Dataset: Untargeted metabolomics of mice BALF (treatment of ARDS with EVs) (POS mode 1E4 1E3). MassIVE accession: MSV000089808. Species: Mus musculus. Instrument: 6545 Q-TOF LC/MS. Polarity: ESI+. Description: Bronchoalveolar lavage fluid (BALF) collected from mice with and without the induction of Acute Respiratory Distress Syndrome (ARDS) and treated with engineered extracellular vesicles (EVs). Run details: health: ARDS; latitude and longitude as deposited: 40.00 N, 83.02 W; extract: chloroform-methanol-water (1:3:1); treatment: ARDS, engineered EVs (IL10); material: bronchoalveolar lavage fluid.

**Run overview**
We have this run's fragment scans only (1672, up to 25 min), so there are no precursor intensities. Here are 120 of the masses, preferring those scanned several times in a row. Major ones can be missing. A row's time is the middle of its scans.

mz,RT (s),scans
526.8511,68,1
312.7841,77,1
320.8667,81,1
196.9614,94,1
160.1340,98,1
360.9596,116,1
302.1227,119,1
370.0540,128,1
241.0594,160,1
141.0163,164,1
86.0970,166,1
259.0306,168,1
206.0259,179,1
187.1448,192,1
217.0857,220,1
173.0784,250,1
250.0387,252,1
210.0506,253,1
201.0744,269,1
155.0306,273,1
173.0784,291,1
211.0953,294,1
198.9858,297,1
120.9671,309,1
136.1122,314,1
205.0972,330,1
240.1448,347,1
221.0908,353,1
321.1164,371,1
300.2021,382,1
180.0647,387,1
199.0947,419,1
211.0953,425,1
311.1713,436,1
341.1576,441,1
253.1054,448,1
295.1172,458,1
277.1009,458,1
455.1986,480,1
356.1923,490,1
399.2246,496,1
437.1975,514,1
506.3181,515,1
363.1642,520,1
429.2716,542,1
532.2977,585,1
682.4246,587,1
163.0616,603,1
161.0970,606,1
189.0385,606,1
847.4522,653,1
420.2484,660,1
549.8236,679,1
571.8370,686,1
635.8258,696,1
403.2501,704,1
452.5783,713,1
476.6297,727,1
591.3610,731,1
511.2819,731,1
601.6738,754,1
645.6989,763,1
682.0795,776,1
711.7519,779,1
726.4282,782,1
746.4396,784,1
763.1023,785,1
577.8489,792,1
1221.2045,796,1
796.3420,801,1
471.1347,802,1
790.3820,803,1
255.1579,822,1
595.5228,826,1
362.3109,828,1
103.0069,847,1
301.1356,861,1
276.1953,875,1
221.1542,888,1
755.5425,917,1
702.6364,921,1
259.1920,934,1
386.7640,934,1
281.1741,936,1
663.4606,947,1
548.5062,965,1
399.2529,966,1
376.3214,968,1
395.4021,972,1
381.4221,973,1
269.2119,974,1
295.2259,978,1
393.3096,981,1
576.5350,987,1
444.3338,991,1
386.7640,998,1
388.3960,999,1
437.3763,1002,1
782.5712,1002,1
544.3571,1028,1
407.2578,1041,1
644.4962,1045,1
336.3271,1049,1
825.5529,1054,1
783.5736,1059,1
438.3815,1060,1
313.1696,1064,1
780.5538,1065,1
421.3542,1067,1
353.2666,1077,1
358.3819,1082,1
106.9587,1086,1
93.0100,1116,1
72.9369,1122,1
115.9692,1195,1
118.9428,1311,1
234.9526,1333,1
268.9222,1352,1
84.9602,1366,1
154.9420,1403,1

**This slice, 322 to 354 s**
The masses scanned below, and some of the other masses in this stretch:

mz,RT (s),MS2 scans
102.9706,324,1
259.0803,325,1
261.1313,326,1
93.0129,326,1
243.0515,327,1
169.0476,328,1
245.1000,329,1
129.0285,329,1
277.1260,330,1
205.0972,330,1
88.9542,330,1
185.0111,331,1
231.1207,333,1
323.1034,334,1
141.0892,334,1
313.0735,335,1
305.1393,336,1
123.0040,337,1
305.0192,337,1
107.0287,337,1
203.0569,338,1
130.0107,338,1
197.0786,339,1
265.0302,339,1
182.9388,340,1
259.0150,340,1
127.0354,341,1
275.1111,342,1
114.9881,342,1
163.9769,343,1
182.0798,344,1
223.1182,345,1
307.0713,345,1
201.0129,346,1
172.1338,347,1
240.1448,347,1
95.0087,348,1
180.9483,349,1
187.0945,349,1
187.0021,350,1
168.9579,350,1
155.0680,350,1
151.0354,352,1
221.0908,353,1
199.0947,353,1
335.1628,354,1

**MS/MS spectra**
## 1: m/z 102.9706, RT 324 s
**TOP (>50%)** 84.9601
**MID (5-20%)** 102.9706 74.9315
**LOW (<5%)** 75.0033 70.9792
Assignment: Likely inorganic or metal-containing ion. Estimated probability 0.80.

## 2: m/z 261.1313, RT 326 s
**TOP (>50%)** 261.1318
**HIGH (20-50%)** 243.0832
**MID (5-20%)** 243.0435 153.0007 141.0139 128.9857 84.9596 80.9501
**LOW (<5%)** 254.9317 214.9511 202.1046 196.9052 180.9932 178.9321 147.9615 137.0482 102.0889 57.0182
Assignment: Tentative composition C10H22NaO6+. Another ion of the same compound would help confirm this.

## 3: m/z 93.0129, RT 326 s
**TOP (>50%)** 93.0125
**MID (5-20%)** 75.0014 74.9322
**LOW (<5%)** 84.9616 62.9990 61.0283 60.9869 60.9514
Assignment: Precursor loses H2O to 75.0014, CH4O to 60.9869. No formula scored well. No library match.

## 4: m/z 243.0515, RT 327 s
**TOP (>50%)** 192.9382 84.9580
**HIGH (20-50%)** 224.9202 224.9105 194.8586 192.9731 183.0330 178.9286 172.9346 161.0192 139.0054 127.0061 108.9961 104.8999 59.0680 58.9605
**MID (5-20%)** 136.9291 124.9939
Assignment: No formula scored well. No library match.

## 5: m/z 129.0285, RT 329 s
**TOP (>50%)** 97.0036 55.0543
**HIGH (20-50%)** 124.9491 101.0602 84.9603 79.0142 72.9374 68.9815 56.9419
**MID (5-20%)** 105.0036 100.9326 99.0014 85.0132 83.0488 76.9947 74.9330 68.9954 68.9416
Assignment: No formula scored well. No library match.

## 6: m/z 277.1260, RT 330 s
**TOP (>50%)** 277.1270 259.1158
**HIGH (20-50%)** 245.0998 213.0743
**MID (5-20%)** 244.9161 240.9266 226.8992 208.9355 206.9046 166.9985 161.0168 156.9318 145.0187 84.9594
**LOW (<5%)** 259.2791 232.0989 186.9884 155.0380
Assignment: Precursor loses H2O to 259.1158, CH4O to 245.0998. No formula scored well. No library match.

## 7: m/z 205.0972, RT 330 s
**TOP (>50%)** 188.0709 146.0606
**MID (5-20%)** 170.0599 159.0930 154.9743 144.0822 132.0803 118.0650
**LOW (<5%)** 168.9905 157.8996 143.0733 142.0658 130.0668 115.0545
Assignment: Putatively Tryptophan (C11H12N2O2, [M+H]+): NC(Cc1c[nH]c2ccccc12)C(=O)O Could also be O=C(O)CNCc1c[nH]c2ccccc12. Belongs to Indoles and derivatives.
Annotated peaks: 188.0709: C11H10NO2+ (loss of NH3); 170.0599: C11H8NO+ (loss of H2O + NH3); 159.0930: C10H11N2+ (loss of CH2O2); 146.0606: C9H8NO+ (loss of C2H5NO); 144.0822: C10H10N+ (loss of CH3NO2); 142.0658: C10H8N+ (loss of CH5NO2); 132.0803: C9H10N+ (loss of C2H3NO2); 118.0650: C8H8N+ (loss of C3H5NO2); 115.0545: C9H7+ (loss of C2H6N2O2)

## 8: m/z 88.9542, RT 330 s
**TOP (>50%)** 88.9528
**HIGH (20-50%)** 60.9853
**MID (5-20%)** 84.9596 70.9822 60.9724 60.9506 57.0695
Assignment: Likely inorganic or metal-containing ion. Estimated probability 0.80.

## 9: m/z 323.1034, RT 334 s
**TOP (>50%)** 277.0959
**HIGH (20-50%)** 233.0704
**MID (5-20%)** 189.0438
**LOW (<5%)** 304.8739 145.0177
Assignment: Likely metal adduct ion. Estimated probability 0.70.

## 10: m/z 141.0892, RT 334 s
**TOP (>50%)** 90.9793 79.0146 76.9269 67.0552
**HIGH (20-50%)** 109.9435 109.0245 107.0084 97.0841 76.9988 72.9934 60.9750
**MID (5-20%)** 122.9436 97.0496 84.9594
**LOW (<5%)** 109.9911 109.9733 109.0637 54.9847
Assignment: No formula scored well. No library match.

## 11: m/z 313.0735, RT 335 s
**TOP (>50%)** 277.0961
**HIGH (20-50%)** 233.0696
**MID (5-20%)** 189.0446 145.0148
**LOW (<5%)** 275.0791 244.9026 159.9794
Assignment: Precursor loses HCl to 277.0961. No formula scored well. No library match.

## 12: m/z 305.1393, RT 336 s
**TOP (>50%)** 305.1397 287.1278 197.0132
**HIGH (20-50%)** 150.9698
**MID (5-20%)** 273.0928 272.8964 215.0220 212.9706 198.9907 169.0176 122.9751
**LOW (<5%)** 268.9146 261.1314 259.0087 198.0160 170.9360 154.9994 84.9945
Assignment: Tentative composition C17H21O5+.

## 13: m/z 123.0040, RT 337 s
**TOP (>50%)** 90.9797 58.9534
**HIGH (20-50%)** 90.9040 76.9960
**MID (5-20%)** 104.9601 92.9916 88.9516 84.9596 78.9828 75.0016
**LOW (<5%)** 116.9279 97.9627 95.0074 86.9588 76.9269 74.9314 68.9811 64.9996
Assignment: Likely inorganic or metal-containing ion. This scan alone may not settle the call. Estimated probability 0.76.

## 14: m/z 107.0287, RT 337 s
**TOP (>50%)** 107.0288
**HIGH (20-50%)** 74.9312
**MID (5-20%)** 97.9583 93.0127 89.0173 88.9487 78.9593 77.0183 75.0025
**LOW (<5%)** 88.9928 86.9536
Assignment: Precursor loses H2O to 89.0173, CH2O to 77.0183, CH4O to 75.0025. No formula scored well. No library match.

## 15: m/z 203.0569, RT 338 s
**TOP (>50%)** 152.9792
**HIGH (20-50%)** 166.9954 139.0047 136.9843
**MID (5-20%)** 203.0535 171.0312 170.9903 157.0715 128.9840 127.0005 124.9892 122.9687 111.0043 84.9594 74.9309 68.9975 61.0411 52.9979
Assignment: Tentative composition C8H11O6+. Another ion of the same compound would help confirm this. Much of the strong signal is not assigned to this ion.

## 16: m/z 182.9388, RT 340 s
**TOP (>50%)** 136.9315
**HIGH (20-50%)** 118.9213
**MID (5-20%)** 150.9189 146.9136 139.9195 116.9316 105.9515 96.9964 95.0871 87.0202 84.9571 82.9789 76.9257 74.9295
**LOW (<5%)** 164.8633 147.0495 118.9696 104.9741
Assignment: Likely inorganic or metal-containing ion. This scan alone may not settle the call. Estimated probability 0.73.

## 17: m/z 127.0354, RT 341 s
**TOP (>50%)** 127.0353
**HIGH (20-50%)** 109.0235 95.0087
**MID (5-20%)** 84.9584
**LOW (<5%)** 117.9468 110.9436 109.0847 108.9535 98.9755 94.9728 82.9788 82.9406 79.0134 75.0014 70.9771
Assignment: Precursor loses H2O to 109.0235, CH4O to 95.0087. No formula scored well. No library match.

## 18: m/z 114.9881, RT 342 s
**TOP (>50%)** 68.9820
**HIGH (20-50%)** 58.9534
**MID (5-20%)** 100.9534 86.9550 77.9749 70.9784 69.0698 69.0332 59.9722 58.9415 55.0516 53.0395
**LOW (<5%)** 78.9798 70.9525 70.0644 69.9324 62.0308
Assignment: Likely inorganic or metal-containing ion. This scan alone may not settle the call. Estimated probability 0.78.

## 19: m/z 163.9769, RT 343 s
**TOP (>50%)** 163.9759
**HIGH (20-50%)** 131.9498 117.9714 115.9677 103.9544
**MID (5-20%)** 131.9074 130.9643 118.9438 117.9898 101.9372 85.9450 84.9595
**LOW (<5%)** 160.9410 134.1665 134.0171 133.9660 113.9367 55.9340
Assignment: Likely inorganic or metal-containing ion. Estimated probability 0.80.

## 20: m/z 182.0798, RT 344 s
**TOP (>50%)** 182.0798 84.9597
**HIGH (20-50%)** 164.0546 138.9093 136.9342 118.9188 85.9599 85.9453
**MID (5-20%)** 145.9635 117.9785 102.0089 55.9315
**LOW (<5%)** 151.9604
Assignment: The ion is C7H13NNaO3+. Another ion of the same compound would help confirm this. Much of the strong signal is not assigned to this ion.

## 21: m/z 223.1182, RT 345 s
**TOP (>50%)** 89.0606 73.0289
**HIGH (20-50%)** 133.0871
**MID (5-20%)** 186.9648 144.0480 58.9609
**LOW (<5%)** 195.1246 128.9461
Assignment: Likely 2-[2-[2-(2-hydroxyethoxy)ethoxy]ethoxy]ethyl formate, O=COCCOCCOCCOCCO (C9H18O6, [M+H]+). Estimated probability 0.75. Class: Carboxylic acids and derivatives.
Annotated peaks: 133.0871: C6H13O3+ (piece *CCOCCOCCO); 89.0606: C4H9O2+ (piece *CCOCCO); 73.0289: C3H5O2+ (loss of C6H14O4)
Chance of each structure for C9H18O6 [M+H]+: 2-[2-[2-(2-hydroxyethoxy)ethoxy]ethoxy]ethyl formate, O=COCCOCCOCCOCCO: 75%; none of these: 25%

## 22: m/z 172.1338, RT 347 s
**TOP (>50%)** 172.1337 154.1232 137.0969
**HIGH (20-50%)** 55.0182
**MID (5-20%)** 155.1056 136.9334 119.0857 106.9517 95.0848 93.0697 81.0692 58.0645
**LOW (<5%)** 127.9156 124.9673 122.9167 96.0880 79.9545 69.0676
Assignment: C9H17NO2, [M+H]+: gabapentin or an isomer (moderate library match). NCC1(CC(=O)O)CCCCC1. Compound class: Carboxylic acids and derivatives.
Annotated peaks: 172.1337: C9H18NO2+ (precursor); 154.1232: C9H16NO+ (loss of H2O); 137.0969: C9H13O+ (loss of H2O + NH3); 119.0857: C9H11+ (loss of 2 H2O + NH3); 95.0848: C7H11+ (loss of C2H7NO2); 93.0697: C7H9+; 55.0182: C3H3O+ (loss of C6H15NO)

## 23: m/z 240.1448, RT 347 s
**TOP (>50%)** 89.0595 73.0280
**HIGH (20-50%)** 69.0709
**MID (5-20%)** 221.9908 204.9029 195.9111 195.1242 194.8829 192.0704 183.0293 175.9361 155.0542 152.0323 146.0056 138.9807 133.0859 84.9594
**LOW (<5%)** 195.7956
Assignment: Elutes with scan 21, and together they fit one molecule, C9H18O6, as [M+H]+ there and [M+NH4]+ here. That would make the ion C9H22NO6+.
Annotated peaks: 195.1242: C8H19O5+ (loss of CH3NO); 155.0542: C4H11O6+ (loss of C5H11N); 133.0859: C6H13O3+ (loss of C3H9NO3); 89.0595: C4H9O2+ (loss of C5H13NO4); 73.0280: C3H5O2+; 69.0709: C5H9+

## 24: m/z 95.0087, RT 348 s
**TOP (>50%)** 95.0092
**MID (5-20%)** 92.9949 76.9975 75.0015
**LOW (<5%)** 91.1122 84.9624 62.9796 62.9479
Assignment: Precursor loses H2O to 76.9975, HF to 75.0015. No formula scored well. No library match.

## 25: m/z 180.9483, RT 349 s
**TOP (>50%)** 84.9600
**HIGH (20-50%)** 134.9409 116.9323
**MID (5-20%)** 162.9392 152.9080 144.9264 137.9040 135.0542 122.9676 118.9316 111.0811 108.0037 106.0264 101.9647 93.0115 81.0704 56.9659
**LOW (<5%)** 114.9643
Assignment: Likely inorganic or metal-containing ion. Estimated probability 0.80.

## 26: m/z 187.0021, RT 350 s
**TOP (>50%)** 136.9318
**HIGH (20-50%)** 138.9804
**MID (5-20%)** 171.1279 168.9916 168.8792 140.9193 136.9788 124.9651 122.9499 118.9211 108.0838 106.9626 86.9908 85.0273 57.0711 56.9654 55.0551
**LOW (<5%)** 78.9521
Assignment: Likely inorganic or metal-containing ion. This scan alone may not settle the call. Estimated probability 0.77.

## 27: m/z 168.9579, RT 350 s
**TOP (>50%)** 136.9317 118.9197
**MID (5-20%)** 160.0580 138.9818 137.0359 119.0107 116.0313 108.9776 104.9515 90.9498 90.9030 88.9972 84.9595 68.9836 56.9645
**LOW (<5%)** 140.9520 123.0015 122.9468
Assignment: Likely inorganic or metal-containing ion. Estimated probability 0.80.

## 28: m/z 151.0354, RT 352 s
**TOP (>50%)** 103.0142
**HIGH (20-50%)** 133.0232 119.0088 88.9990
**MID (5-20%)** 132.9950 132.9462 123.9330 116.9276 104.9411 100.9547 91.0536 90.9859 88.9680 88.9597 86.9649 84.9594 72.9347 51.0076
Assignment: Precursor loses CH4O to 119.0088. Candidate ion formulas, none certain: C3H7N2O5+ 0.56. If right, neutral C3H6N2O5, [M+H]+. Assuming C3H7N2O5+: assigned product ions: 119.0088 C2H3N2O4+, 103.0142 C2H3N2O3+. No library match.

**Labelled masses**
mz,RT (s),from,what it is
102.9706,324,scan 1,probably an inorganic or metal-containing ion
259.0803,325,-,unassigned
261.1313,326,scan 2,tentatively C10H22NaO6+
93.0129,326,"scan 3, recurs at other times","unassigned (perhaps background, or a peak's tail)"
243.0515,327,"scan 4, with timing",probably [M+K]+ of the molecule that gives 205.0972 (putatively Tryptophan or an isomer)
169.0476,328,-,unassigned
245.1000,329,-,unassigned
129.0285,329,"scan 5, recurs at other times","unassigned (perhaps background, or a peak's tail)"
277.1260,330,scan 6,unassigned
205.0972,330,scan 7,"putatively Tryptophan or an isomer, C11H12N2O2 [M+H]+"
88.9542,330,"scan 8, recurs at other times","probably an inorganic or metal-containing ion (perhaps background, or a peak's tail)"
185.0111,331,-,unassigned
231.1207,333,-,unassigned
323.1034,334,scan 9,probably a metal adduct ion
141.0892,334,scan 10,unassigned
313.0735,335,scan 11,unassigned
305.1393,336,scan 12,tentatively C17H21O5+
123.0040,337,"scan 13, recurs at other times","probably an inorganic or metal-containing ion (perhaps background, or a peak's tail)"
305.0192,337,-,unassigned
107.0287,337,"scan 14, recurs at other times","unassigned (perhaps background, or a peak's tail)"
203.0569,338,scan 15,tentatively C8H11O6+ (the spectrum may be mixed)
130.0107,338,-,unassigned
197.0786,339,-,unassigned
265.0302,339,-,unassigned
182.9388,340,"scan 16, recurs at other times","probably an inorganic or metal-containing ion (perhaps background, or a peak's tail)"
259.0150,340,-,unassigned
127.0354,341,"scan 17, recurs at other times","unassigned (perhaps background, or a peak's tail)"
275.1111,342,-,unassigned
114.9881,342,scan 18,probably an inorganic or metal-containing ion
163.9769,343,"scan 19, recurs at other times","probably an inorganic or metal-containing ion (perhaps background, or a peak's tail)"
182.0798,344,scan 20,probably C7H13NNaO3+ (the spectrum may be mixed)
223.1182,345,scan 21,"likely 2-[2-[2-(2-hydroxyethoxy)ethoxy]ethoxy]ethyl formate, C9H18O6 [M+H]+, usually a lab contaminant"
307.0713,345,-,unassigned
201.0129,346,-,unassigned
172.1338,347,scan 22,"tentatively gabapentin or an isomer, C9H17NO2 [M+H]+"
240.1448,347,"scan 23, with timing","probably [M+NH4]+ of the molecule that gives 223.1182 (C9H18O6), usually a lab contaminant"
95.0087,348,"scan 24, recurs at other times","unassigned (perhaps background, or a peak's tail)"
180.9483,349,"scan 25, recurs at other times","probably an inorganic or metal-containing ion (perhaps background, or a peak's tail)"
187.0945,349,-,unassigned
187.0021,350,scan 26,probably an inorganic or metal-containing ion
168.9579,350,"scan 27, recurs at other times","probably an inorganic or metal-containing ion (perhaps background, or a peak's tail)"
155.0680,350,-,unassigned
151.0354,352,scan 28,unassigned
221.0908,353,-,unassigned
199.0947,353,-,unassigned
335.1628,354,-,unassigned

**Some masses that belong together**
- At 330 s, 2 masses probably come from one molecule, putatively Tryptophan or an isomer (C11H12N2O2): 205.0972 [M+H]+ and 243.0515 [M+K]+.
- At 345 s, 2 masses probably come from one molecule, likely 2-[2-[2-(2-hydroxyethoxy)ethoxy]ethoxy]ethyl formate (C9H18O6), usually a lab contaminant: 223.1182 [M+H]+ and 240.1448 [M+NH4]+.